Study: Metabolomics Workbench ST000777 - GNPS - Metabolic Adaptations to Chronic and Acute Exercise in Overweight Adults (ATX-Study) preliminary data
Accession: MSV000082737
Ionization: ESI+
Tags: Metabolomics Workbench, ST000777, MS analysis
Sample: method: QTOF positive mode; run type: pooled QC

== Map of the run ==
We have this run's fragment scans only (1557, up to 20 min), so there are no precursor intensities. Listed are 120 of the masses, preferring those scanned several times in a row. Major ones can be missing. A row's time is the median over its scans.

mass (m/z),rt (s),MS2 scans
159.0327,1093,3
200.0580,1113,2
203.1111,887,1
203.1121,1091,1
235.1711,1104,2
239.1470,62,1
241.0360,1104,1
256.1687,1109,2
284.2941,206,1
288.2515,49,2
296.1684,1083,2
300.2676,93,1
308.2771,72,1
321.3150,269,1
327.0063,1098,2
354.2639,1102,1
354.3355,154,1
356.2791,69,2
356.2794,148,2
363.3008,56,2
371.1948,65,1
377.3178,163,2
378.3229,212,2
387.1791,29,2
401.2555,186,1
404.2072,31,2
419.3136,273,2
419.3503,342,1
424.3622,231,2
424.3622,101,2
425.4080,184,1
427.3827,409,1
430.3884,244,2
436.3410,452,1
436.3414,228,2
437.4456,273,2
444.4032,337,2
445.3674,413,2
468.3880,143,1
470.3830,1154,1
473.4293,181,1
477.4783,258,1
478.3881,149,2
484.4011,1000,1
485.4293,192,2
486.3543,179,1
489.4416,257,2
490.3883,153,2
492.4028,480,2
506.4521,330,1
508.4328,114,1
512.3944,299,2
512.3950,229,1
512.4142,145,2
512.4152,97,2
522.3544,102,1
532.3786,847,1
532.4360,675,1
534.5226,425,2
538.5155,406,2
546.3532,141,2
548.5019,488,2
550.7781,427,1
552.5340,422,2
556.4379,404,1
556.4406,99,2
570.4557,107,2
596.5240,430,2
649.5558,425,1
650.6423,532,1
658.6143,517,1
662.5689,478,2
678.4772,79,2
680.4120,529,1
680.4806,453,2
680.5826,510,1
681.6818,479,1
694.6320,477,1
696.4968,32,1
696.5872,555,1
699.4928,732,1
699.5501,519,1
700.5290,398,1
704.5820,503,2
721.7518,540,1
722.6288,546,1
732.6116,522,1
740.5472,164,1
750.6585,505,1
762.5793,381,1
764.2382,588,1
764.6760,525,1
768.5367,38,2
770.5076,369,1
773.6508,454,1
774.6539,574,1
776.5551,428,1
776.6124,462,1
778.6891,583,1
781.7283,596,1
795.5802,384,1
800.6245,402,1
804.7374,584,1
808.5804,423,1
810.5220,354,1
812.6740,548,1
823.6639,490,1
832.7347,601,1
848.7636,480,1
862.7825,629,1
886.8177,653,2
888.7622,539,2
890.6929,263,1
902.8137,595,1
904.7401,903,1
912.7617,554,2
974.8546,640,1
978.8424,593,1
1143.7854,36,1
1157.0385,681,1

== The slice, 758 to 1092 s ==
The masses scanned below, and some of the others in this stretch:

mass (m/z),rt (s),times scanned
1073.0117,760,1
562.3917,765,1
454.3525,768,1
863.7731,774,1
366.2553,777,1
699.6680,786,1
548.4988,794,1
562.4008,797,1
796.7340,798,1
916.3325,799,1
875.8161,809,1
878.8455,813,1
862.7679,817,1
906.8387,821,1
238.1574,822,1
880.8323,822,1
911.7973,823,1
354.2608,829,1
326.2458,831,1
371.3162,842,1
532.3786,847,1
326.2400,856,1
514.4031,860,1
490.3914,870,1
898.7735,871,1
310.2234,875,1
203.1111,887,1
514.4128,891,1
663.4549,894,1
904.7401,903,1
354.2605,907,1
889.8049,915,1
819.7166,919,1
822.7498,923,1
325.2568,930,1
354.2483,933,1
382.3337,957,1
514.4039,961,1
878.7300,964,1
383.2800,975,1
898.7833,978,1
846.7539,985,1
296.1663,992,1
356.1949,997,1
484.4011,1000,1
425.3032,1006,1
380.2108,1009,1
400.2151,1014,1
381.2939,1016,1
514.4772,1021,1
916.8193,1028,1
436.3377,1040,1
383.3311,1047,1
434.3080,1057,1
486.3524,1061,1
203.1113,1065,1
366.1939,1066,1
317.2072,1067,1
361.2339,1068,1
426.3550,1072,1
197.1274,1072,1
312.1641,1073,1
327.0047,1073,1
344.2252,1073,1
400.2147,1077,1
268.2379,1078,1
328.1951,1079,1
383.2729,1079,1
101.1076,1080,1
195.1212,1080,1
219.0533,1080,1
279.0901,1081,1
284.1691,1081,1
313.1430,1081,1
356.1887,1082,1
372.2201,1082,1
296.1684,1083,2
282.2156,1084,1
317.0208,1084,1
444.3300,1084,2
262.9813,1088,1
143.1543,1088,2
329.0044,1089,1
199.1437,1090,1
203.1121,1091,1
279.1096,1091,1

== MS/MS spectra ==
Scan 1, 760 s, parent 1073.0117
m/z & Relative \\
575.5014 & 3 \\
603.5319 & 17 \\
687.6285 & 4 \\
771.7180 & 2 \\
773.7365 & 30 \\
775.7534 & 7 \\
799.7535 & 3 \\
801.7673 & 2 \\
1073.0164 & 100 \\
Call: Tentative composition C69H134NO6+.
Fragment ions:
- 603.5319 C39H71O4+
- 687.6285 C45H83O4+
- 773.7365 C51H97O4+
- 775.7534 C51H99O4+
- 799.7535 C53H99O4+
- 801.7673 C53H101O4+
- 1073.0164 precursor

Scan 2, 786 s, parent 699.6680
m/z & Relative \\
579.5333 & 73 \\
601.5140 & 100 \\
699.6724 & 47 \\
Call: Likely inorganic or metal-containing ion.

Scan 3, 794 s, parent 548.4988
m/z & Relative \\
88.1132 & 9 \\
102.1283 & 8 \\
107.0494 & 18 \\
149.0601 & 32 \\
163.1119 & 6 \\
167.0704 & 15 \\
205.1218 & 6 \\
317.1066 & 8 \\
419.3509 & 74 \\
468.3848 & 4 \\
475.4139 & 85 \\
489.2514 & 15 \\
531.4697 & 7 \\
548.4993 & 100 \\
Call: Tentative formulas, best first: C35H66NO3+ 0.59. Under C35H66NO3+: peaks explained: 475.4139 C31H55O3+, 419.3509 C27H47O3+, 205.1218 C13H17O2+, 167.0704 C9H11O3+, 163.1119 C11H15O+, 149.0601 C9H9O2+, 107.0494 C7H7O+, 102.1283 C6H16N+.

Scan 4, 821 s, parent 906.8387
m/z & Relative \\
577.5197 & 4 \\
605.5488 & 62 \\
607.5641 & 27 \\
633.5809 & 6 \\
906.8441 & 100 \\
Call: Likely formula C57H108O6 ([M+NH4]+, ion C57H112NO6+).
Fragment ions:
- 577.5197 C37H69O4+
- 605.5488 C39H73O4+
- 607.5641 C39H75O4+
- 633.5809 C41H77O4+
- 906.8441 precursor

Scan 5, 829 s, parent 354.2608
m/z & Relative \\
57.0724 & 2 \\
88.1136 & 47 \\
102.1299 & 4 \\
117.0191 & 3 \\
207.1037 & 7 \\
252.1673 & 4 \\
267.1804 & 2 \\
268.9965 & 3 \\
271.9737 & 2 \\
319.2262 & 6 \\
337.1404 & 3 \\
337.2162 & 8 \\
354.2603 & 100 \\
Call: Precursor loses H2O + NH3 to 319.2262. Fragments with one fitting formula: 117.0191 C4H5O4+.

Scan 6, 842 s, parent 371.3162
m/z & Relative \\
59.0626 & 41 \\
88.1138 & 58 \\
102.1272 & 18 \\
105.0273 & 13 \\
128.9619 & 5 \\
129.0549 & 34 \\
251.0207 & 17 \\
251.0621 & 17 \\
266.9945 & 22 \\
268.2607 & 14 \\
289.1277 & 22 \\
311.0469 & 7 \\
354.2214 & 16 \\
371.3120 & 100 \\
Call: Fragments with one fitting formula: 129.0549 C6H9O3+, 102.1272 C6H16N+.

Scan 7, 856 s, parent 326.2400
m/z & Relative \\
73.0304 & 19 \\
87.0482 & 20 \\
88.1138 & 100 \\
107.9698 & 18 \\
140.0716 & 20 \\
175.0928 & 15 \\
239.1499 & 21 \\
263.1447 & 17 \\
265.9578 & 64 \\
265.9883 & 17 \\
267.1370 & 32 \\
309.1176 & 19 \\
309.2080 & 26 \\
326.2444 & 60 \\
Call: Not annotated.

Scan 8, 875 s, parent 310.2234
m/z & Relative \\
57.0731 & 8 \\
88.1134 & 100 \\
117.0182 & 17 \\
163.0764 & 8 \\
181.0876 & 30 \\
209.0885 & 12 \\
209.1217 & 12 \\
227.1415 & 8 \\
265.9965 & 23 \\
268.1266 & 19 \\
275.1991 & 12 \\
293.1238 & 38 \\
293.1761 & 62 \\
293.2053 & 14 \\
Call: Not annotated.

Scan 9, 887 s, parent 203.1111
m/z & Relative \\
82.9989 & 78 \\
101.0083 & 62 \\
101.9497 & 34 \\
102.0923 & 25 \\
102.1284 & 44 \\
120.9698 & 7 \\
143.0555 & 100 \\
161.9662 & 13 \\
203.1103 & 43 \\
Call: Unknown.

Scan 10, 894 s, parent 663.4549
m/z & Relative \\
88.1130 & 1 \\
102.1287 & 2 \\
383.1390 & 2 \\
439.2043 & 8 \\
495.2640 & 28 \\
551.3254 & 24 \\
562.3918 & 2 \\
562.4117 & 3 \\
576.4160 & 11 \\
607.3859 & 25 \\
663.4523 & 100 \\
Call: Fragments with one fitting formula: 102.1287 C6H16N+, 88.1130 C5H14N+.

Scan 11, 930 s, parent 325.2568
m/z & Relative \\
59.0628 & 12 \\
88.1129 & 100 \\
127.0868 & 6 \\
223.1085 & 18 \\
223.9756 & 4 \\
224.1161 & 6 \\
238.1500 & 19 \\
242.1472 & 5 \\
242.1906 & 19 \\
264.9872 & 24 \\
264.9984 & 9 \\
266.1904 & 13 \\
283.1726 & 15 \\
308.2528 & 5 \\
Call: Fragments with one fitting formula: 88.1129 C5H14N+.

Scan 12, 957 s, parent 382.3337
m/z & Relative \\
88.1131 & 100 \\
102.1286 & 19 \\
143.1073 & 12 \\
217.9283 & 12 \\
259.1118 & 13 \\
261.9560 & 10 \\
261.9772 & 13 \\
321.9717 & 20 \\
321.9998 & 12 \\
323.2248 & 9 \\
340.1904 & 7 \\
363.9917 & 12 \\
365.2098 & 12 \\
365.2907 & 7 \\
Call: Fragments with one fitting formula: 143.1073 C8H15O2+, 102.1286 C6H16N+, 88.1131 C5H14N+.

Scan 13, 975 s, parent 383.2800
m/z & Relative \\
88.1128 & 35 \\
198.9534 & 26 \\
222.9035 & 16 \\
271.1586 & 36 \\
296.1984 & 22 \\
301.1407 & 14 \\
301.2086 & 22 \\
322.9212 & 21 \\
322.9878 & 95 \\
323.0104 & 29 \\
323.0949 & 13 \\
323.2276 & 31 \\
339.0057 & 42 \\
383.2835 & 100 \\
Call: Fragments with one fitting formula: 88.1128 C5H14N+.

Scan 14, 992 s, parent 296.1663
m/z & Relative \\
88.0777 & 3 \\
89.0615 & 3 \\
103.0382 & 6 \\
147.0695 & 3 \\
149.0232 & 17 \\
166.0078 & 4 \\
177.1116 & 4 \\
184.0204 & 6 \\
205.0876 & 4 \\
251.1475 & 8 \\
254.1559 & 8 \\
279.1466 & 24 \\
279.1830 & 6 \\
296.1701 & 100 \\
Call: Precursor loses C2H2O to 254.1559.

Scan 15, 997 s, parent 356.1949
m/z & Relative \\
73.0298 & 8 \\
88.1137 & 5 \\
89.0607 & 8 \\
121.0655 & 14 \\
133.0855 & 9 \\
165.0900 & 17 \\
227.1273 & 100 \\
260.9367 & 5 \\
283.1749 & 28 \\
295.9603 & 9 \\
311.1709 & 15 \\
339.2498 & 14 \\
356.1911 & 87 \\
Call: Tentative formulas, best first: C20H26N3O3+ 0.09. Fragments with one fitting formula: 121.0655 C8H9O+.

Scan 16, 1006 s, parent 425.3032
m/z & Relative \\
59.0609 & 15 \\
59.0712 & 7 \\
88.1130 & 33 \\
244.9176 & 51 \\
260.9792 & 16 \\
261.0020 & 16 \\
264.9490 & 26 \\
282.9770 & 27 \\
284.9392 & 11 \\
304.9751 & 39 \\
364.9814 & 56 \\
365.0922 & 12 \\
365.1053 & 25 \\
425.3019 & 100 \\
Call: Fragments with one fitting formula: 88.1130 C5H14N+, 59.0609 C2H7N2+.

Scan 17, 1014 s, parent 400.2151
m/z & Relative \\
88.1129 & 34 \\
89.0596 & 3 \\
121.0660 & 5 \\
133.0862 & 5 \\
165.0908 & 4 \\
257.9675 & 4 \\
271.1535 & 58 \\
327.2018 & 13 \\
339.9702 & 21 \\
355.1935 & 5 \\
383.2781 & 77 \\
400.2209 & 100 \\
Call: Fragments with one fitting formula: 133.0862 C6H13O3+, 88.1129 C5H14N+.

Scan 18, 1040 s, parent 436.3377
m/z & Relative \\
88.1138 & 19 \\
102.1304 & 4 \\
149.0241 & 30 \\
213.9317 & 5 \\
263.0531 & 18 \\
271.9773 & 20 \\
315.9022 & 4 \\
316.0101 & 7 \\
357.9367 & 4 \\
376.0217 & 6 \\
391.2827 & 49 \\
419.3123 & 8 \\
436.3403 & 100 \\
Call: Precursor loses NH3 to 419.3123, C2H7N to 391.2827.

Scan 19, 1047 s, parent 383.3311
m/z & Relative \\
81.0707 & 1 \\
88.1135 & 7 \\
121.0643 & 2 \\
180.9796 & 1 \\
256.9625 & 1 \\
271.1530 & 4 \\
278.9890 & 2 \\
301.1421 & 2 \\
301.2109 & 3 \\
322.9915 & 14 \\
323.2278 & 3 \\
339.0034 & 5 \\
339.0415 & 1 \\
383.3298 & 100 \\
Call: Fragments with one fitting formula: 81.0707 C6H9+.

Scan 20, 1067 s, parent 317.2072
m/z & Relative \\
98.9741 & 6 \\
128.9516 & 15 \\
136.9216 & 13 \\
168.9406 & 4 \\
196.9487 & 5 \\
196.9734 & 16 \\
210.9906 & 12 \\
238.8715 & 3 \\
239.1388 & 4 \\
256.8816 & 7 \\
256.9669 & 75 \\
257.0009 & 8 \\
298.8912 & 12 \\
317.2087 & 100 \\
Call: Tentative composition C18H30NaO3+. This ion alone may not settle the call.

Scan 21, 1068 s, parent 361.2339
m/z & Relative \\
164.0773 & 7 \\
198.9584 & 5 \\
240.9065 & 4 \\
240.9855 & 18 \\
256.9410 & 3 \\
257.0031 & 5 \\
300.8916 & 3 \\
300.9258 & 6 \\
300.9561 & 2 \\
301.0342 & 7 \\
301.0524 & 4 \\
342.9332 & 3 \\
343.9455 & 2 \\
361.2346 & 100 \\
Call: Tentative composition C20H34NaO4+. This ion alone may not settle the call.

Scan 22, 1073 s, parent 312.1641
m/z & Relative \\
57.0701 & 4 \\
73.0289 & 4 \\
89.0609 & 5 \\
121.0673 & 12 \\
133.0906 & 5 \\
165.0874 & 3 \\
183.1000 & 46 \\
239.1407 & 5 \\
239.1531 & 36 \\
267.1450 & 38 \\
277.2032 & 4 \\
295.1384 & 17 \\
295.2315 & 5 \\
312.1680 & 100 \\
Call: Precursor loses NH3 to 295.1384, CH3NO to 267.1450. Fragments with one fitting formula: 73.0289 C3H5O2+, 57.0701 C4H9+.

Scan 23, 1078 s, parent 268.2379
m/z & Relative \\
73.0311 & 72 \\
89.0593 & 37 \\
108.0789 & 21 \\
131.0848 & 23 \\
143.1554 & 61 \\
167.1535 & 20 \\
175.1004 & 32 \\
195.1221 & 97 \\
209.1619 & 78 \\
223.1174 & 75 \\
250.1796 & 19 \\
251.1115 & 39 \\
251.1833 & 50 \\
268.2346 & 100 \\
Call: Fragments with one fitting formula: 167.1535 C10H19N2+.

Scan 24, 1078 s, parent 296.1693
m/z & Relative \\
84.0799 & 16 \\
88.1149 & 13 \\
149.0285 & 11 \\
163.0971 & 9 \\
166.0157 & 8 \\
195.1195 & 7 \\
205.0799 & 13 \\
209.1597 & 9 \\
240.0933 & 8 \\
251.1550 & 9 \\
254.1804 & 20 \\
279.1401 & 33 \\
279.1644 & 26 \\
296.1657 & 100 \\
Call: Fragments with one fitting formula: 84.0799 C5H10N+. Commonly read as 84.0799 (lysine or pipecolate immonium), though other structures fit.

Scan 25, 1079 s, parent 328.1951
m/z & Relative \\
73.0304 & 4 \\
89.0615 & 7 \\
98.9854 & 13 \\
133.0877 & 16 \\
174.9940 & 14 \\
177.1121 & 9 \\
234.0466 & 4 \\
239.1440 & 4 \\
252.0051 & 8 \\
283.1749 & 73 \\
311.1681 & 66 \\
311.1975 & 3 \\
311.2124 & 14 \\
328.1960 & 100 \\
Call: Tentative composition C13H30NO8+. This spectrum alone may not be enough to confirm it.

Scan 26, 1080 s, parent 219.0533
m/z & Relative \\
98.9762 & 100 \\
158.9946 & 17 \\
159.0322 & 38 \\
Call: Likely metal adduct ion.

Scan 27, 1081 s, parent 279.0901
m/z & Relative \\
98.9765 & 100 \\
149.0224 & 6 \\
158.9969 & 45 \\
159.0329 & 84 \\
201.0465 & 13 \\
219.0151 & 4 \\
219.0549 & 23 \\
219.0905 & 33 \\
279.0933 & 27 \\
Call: Likely metal adduct ion.

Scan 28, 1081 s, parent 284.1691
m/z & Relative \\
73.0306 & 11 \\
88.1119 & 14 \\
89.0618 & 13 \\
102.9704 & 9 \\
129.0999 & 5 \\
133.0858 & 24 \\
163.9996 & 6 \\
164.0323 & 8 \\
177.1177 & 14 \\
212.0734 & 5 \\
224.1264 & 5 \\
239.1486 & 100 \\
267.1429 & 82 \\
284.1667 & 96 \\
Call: Tentative formulas, best first: C11H26NO7+ 0.83. Under C11H26NO7+: fragment formulas: 267.1429 C11H23O7+, 239.1486 C10H23O6+, 133.0858 C6H13O3+. Precursor loses NH3 to 267.1429, CH3NO to 239.1486.

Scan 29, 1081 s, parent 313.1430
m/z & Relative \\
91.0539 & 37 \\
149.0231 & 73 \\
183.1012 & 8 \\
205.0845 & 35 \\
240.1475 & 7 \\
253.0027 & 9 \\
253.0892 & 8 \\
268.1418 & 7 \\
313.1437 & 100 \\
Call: Tentative composition C19H21O4+. A better scan would help confirm this.
Structure candidates for C19H20O4 [M+H]+, most likely first:
- Benzyl butyl phthalate, CCCCOC(=O)c1ccccc1C(=O)OCc1ccccc1: 31%
- something else: 69%
Fragment ions:
- 91.0539 C7H7+
- 149.0231 C8H5O3+
- 183.1012 C10H15O3+
- 313.1437 precursor

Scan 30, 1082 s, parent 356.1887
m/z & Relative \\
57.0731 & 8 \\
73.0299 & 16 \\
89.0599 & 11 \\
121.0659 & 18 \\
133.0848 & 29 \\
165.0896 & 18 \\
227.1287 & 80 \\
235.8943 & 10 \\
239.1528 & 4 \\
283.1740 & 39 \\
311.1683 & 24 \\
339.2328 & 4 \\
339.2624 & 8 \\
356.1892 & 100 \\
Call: Precursor loses CH3NO to 311.1683. Fragments with one fitting formula: 89.0599 C4H9O2+.

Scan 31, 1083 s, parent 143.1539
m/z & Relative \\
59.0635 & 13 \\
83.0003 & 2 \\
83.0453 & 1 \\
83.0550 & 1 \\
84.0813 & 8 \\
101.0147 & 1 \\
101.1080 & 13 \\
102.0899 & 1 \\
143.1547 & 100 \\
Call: Likely formula C8H18N2 ([M+H]+, ion C8H19N2+). Likely class: Organonitrogen compounds.
Structure candidates for C8H18N2 [M+H]+, most likely first:
- N,N'-di(propan-2-yl)ethene-1,2-diamine, CC(C)NC=CNC(C)C: 6%
- N,N'-di(propan-2-yl)ethanimidamide, CC(=NC(C)C)NC(C)C: 6%
- something else: 88%
Fragment ions:
- 84.0813 C5H10N+
- 101.1080 C5H13N2+
- 143.1547 precursor

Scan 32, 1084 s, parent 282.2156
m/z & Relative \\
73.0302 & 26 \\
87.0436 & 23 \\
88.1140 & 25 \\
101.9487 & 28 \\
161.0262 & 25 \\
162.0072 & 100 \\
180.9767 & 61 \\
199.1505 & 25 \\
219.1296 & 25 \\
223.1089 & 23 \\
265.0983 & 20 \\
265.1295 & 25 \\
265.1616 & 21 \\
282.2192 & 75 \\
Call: Fragments with one fitting formula: 87.0436 C4H7O2+.

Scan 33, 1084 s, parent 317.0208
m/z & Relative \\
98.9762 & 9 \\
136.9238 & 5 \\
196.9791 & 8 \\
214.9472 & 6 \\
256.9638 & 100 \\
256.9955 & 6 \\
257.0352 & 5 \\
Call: Likely inorganic or metal-containing ion.

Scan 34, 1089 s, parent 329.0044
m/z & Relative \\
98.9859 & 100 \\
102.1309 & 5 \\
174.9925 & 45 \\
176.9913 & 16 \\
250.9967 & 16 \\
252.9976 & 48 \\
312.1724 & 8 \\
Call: Tentative composition C9H19Cl3O4P+. What was isolated is the M+2 isotope of that ion.

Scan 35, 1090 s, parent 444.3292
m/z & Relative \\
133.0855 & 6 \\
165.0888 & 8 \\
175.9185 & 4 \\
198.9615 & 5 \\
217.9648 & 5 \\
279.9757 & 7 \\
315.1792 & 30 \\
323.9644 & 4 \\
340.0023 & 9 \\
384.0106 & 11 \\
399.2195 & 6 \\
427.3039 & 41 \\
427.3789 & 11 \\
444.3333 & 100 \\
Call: [M+NH4]+ of C24H42O6; best candidate, uncertain: CC(C)(C)CC(C)(C)c1ccc(OCCOCCOCCOCCOCCO)cc1. A better scan would help confirm this.
Structure candidates for C24H42O6 [M+NH4]+, most likely first:
- CC(C)(C)CC(C)(C)c1ccc(OCCOCCOCCOCCOCCO)cc1: 69%
- CCCCCC(C)(C)c1ccc(OCCOCCOCCOCCOCCO)cc1: 3%
- something else: 28%
Fragment ions:
- 315.1792 C16H27O6+
- 427.3039 C24H43O6+
- 444.3333 precursor

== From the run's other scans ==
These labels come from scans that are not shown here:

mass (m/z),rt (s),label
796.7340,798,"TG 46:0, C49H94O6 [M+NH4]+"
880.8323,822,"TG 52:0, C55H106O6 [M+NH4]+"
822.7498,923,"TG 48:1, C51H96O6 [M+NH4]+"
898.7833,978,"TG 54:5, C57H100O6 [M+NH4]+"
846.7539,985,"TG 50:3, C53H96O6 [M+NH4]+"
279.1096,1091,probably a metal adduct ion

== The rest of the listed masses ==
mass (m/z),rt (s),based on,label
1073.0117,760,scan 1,tentatively C69H134NO6+
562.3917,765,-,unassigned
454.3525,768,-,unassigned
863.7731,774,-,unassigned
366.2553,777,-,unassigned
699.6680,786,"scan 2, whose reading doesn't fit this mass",unassigned
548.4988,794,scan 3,unassigned
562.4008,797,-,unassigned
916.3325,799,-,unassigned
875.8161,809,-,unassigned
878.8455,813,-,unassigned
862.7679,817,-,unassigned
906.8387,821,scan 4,probably C57H108O6 [M+NH4]+
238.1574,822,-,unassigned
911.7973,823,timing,probably [M+Na]+ of the molecule that gives 906.8387 (C57H108O6)
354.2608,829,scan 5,unassigned
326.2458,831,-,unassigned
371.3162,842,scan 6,unassigned
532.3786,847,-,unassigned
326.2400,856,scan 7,unassigned
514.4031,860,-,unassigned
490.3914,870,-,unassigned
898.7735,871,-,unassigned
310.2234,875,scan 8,unassigned
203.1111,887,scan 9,unassigned
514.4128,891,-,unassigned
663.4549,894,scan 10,unassigned
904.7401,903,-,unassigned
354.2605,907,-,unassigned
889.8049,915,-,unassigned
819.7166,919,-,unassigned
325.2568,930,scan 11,unassigned
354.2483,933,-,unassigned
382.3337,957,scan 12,unassigned
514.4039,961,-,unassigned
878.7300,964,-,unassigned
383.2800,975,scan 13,unassigned
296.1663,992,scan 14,unassigned
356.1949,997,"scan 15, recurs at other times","unassigned (perhaps background, or a peak's tail)"
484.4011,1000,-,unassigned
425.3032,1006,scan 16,unassigned
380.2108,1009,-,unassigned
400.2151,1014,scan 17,unassigned
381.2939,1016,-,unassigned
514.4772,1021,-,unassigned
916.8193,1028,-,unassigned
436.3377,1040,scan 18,unassigned
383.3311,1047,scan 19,unassigned
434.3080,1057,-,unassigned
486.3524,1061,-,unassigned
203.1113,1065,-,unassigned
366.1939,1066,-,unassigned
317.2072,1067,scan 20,tentatively C18H30NaO3+
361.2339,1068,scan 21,tentatively C20H34NaO4+
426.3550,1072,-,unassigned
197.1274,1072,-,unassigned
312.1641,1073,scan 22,unassigned
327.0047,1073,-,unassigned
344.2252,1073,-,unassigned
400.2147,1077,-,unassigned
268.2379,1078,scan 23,unassigned
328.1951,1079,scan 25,tentatively C13H30NO8+
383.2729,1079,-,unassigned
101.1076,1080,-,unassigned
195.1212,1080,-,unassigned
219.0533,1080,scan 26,probably a metal adduct ion
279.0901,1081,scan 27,probably a metal adduct ion
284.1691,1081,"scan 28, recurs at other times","unassigned (perhaps background, or a peak's tail)"
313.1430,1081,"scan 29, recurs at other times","tentatively C19H21O4+ (perhaps background, or a peak's tail)"
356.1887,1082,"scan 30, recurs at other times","unassigned (perhaps background, or a peak's tail)"
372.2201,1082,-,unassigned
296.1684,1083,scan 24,unassigned
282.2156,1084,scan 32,unassigned
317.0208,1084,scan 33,probably an inorganic or metal-containing ion
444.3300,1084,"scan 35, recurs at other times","tentatively CC(C)(C)CC(C)(C)c1ccc(OCCOCCOCCOCCOCCO)cc1, C24H42O6 [M+NH4]+, usually a lab contaminant (perhaps background, or a peak's tail)"
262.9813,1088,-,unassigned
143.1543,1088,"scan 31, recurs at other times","probably C8H18N2 [M+H]+ (perhaps background, or a peak's tail)"
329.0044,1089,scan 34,perhaps an isotope peak of C9H19Cl3O4P+
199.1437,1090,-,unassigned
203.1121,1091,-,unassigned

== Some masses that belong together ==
- At 821 s, 2 masses probably come from one molecule, C57H108O6: 906.8387 [M+NH4]+ and 911.7973 [M+Na]+.